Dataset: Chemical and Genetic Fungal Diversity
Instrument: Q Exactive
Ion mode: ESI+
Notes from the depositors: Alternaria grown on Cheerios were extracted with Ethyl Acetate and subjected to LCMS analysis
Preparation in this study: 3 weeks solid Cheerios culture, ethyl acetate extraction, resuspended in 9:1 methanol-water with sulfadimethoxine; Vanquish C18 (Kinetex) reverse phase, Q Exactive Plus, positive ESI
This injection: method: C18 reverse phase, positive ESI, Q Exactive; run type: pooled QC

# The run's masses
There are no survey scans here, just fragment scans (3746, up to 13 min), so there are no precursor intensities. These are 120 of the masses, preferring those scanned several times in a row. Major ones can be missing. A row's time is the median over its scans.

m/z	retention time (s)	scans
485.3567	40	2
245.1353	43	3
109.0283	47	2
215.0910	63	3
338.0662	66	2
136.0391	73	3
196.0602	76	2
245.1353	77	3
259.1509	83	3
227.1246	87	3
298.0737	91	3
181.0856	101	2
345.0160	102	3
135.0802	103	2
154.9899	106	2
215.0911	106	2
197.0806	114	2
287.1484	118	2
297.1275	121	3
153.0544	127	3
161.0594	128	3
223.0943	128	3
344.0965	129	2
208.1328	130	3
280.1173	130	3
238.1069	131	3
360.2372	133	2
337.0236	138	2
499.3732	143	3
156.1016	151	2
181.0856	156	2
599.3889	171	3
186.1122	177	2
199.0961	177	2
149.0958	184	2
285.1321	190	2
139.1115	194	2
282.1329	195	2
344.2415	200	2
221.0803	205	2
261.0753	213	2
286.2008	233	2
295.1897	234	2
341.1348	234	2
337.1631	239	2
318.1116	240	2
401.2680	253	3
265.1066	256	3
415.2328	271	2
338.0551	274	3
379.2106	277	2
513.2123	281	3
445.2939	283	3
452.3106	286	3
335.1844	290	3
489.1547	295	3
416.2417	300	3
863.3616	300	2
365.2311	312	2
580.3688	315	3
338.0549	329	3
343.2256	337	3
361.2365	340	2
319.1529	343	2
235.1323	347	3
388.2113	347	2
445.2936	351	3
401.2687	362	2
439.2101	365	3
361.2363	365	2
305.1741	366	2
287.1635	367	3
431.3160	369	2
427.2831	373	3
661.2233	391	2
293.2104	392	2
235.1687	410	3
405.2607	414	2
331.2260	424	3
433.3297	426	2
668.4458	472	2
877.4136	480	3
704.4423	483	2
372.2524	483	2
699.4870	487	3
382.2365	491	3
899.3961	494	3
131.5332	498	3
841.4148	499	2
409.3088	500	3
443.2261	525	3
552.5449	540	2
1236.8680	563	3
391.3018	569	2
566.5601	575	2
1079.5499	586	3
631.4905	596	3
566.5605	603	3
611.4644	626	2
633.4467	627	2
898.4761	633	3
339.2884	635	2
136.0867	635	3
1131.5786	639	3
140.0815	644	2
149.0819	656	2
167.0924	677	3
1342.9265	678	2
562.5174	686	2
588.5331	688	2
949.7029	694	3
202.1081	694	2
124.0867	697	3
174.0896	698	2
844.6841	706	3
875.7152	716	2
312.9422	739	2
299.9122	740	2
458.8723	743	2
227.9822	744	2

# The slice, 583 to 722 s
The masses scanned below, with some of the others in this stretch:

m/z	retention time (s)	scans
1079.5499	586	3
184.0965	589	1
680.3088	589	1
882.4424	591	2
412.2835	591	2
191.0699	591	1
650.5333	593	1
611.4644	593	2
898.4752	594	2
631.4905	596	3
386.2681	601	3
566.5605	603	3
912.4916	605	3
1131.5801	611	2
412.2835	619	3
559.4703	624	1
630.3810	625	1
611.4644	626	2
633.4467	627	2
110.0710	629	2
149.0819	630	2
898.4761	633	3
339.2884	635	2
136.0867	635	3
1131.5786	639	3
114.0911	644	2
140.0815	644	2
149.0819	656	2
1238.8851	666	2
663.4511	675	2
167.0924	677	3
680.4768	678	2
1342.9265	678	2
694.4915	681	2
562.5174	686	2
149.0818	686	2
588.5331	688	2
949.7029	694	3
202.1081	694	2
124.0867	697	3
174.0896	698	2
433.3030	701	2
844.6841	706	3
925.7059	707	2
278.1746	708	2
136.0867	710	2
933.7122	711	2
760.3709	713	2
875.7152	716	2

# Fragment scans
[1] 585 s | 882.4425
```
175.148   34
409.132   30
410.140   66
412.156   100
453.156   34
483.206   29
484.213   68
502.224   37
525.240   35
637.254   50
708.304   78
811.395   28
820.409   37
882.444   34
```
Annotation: No formula scored well. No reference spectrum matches.

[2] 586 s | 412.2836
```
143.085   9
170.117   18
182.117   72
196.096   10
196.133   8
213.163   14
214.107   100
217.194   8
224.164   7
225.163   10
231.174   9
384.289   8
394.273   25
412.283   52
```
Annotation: Ion formula C26H38NO3+; adduct and structure open. Likely class: Prenol lipids.
Fragment ions:
143.085 C11H11+
170.117 C9H16NO2+
182.117 C10H16NO2+
196.096 C10H14NO3+
196.133 C11H18NO2+
213.163 C16H21+
217.194 C16H25+
224.164 C13H22NO2+
225.163 C17H21+
231.174 C16H23O+
384.289 C25H38NO2+ (loss of CO)
394.273 C26H36NO2+ (loss of H2O)
412.283 precursor

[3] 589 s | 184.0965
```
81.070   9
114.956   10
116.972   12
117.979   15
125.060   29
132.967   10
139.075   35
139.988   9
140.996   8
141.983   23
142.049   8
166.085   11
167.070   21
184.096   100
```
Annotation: Ion formula C9H14NO3+; adduct and structure open.

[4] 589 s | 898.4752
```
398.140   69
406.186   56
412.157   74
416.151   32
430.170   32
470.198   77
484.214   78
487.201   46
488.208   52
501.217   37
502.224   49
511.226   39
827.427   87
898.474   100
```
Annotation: No formula scored well. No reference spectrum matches.

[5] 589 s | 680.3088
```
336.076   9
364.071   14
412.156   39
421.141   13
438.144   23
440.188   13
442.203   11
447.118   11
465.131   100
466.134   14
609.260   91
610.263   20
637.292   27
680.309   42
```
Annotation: No formula scored well. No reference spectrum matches.

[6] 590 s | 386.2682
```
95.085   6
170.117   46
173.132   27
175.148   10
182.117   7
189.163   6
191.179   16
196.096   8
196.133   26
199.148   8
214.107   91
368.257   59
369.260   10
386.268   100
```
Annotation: Likely formula C24H35NO3 ([M+H]+, ion C24H36NO3+).
Fragment ions:
95.085 C7H11+
170.117 C9H16NO2+
173.132 C13H17+
175.148 C13H19+
182.117 C10H16NO2+
189.163 C14H21+
191.179 C14H23+
196.096 C10H14NO3+
196.133 C11H18NO2+
199.148 C15H19+
368.257 C24H34NO2+ (loss of H2O)
386.268 precursor

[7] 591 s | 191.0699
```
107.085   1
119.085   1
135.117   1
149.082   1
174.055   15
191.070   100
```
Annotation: Ion formula C11H11O3+; adduct and structure open. A better scan would help confirm this.

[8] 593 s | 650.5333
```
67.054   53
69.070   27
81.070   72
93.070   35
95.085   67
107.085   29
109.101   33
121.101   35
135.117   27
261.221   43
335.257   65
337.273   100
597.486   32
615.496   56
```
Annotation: Ion formula probably C39H72NO6+.
Fragment ions:
67.054 C5H7+
69.070 C5H9+
81.070 C6H9+
93.070 C7H9+
95.085 C7H11+
107.085 C8H11+
109.101 C8H13+
121.101 C9H13+
135.117 C10H15+
261.221 C18H29O+
335.257 C21H35O3+
337.273 C21H37O3+
597.486 C39H65O4+ (loss of 2 H2O + NH3)
615.496 C39H67O5+ (loss of H2O + NH3)

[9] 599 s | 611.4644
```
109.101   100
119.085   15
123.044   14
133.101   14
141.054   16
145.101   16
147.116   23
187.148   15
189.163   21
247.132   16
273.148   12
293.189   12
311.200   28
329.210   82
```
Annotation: Ion formula probably C39H63O5+. This ion alone may not settle the call.
Fragment ions:
109.101 C8H13+
119.085 C9H11+
123.044 C7H7O2+
133.101 C10H13+
141.054 C7H9O3+
145.101 C11H13+
147.116 C11H15+
187.148 C14H19+
189.163 C14H21+
247.132 C15H19O3+
273.148 C17H21O3+
293.189 C21H25O+
311.200 C21H27O2+
329.210 C21H29O3+

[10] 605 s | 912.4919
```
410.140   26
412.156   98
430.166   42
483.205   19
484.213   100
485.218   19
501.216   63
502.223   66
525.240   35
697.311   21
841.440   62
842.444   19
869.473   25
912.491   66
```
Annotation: Ion formula probably C46H74NO17+. This ion alone may not settle the call.
Fragment ions:
410.140 C16H26O12+•
483.205 C20H35O13+
501.216 C20H37O14+
525.240 C19H41O16+
697.311 C30H51NO17+•
841.440 C42H67NO16+•
869.473 C44H71NO16+•
912.491 precursor

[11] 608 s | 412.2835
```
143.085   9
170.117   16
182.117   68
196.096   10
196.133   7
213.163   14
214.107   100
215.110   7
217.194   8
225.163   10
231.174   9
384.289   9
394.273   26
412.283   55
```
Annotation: Ion formula C26H38NO3+; adduct and structure open. Likely class: Prenol lipids.
Fragment ions:
143.085 C11H11+
170.117 C9H16NO2+
182.117 C10H16NO2+
196.096 C10H14NO3+
196.133 C11H18NO2+
213.163 C16H21+
217.194 C16H25+
225.163 C17H21+
231.174 C16H23O+
384.289 C25H38NO2+ (loss of CO)
394.273 C26H36NO2+ (loss of H2O)
412.283 precursor

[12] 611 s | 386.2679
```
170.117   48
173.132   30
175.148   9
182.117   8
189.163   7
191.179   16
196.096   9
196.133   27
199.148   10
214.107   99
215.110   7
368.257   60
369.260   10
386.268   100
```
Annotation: Likely formula C24H35NO3 ([M+H]+, ion C24H36NO3+).
Fragment ions:
170.117 C9H16NO2+
173.132 C13H17+
175.148 C13H19+
182.117 C10H16NO2+
189.163 C14H21+
191.179 C14H23+
196.096 C10H14NO3+
196.133 C11H18NO2+
199.148 C15H19+
368.257 C24H34NO2+ (loss of H2O)
386.268 precursor

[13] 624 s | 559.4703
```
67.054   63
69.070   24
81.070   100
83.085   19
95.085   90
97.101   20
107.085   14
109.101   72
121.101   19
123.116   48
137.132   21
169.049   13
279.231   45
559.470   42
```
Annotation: Ion formula probably C36H63O4+.
Fragment ions:
67.054 C5H7+
69.070 C5H9+
81.070 C6H9+
83.085 C6H11+
95.085 C7H11+
97.101 C7H13+
107.085 C8H11+
109.101 C8H13+
121.101 C9H13+
123.116 C9H15+
137.132 C10H17+
169.049 C8H9O4+
279.231 C18H31O2+
559.470 precursor

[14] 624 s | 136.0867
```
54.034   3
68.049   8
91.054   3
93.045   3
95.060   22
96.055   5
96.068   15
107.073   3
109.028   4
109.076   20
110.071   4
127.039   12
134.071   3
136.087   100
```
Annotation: Ion formula C7H10N3+; adduct and structure open.
Fragment ions:
54.034 C3H4N+ (loss of C4H6N2)
68.049 C4H6N+ (loss of C3H4N2)
93.045 C5H5N2+ (loss of C2H5N)
95.060 C5H7N2+ (loss of C2H3N)
96.055 C4H6N3+ (loss of C3H4)
109.076 C6H9N2+ (loss of HCN)
110.071 C5H8N3+ (loss of C2H2)
136.087 precursor

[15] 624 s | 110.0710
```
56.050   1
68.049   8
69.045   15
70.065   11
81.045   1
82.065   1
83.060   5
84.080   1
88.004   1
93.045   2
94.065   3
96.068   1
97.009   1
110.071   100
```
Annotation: Ion formula C5H8N3+; adduct and structure open.
Fragment ions:
56.050 C3H6N+ (loss of C2H2N2)
68.049 C4H6N+ (loss of CH2N2)
69.045 C3H5N2+ (loss of C2H3N)
70.065 C4H8N+ (loss of CN2)
81.045 C4H5N2+ (loss of CH3N)
83.060 C4H7N2+ (loss of HCN)
93.045 C5H5N2+ (loss of NH3)
110.071 precursor

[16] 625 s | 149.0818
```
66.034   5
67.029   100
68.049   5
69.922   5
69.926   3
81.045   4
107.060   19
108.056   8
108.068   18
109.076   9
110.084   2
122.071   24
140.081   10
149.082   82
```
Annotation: Ion formula C7H9N4+; adduct and structure open.
Fragment ions:
66.034 C4H4N+ (loss of C3H5N3)
67.029 C3H3N2+ (loss of C4H6N2)
68.049 C4H6N+ (loss of C3H3N3)
81.045 C4H5N2+ (loss of C3H4N2)
107.060 C6H7N2+ (loss of CH2N2)
108.056 C5H6N3+ (loss of C2H3N)
108.068 C6H8N2+•
109.076 C6H9N2+ (loss of CN2)
122.071 C6H8N3+ (loss of HCN)
149.082 precursor

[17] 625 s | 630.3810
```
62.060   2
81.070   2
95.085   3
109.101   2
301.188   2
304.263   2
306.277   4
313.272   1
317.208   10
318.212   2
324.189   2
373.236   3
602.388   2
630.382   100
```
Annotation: Likely formula C31H53N5O7 ([M+Na]+, ion C31H53N5NaO7+). Likely class: Peptidomimetics.
Fragment ions:
62.060 C2H8NO+
81.070 C6H9+
95.085 C7H11+
109.101 C8H13+
301.188 C16H26N2NaO2+
304.263 C20H34NO+
313.272 C19H37O3+
317.208 C18H30NaO3+
324.189 C14H27N3NaO4+
602.388 C30H53N5NaO6+ (loss of CO)
630.382 precursor

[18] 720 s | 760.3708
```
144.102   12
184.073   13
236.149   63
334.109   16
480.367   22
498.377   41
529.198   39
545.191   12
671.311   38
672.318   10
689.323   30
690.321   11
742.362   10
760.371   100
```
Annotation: Precursor loses H2O to 742.362. By mass alone: 144.102 C7H14NO2+. No formula scored well. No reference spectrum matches.

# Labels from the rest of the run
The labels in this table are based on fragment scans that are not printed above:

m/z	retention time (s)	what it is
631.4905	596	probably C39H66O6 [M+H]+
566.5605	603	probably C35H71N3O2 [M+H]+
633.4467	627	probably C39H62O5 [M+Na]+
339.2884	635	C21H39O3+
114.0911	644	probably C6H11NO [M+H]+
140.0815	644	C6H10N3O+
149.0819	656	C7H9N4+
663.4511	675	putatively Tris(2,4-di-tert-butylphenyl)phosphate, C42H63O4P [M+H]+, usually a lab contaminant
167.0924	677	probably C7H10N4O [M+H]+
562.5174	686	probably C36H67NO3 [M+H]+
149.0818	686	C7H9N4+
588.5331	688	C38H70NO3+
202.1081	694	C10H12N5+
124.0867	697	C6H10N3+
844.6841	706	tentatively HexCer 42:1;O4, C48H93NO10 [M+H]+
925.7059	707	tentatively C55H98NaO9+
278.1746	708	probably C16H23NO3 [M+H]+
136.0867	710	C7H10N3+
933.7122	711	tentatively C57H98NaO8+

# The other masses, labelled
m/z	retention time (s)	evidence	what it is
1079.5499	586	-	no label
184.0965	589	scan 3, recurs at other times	probably C9H14NO3+ (perhaps background, or a peak's tail)
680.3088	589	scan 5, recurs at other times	no label (perhaps background, or a peak's tail)
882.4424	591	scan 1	no label
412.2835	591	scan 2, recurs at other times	C26H38NO3+ (perhaps background, or a peak's tail)
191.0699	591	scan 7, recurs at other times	probably C11H11O3+ (perhaps background, or a peak's tail)
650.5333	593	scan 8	tentatively C39H72NO6+
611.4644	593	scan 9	tentatively C39H63O5+
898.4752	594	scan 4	no label
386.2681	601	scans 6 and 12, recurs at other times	probably C24H35NO3 [M+H]+ (perhaps background, or a peak's tail)
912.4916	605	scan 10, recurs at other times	tentatively C46H74NO17+ (perhaps background, or a peak's tail)
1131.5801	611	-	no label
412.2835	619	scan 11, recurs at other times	C26H38NO3+ (perhaps background, or a peak's tail)
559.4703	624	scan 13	tentatively C36H63O4+
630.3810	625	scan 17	probably C31H53N5O7 [M+Na]+
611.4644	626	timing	probably [M+H]+ of the molecule that gives 633.4467 (C39H62O5)
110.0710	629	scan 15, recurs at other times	C5H8N3+ (perhaps background, or a peak's tail)
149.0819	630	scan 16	C7H9N4+
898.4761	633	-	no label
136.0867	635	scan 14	C7H10N3+
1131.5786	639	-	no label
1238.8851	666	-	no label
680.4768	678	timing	probably [M+NH4]+ of the molecule that gives 663.4511 (putatively Tris(2,4-di-tert-butylphenyl)phosphate), usually a lab contaminant
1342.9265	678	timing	probably [2M+NH4]+ of the molecule that gives 663.4511 (putatively Tris(2,4-di-tert-butylphenyl)phosphate), usually a lab contaminant
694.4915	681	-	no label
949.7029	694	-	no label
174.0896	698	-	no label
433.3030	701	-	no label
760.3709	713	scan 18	no label
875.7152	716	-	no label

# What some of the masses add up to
- At 627 s, 2 masses probably come from one molecule, C39H62O5: 633.4467 [M+Na]+ and 611.4644 [M+H]+.
- At 675 s, 3 masses probably come from one molecule, putatively Tris(2,4-di-tert-butylphenyl)phosphate (C42H63O4P), usually a lab contaminant: 663.4511 [M+H]+, 680.4768 [M+NH4]+ and 1342.9265 [2M+NH4]+.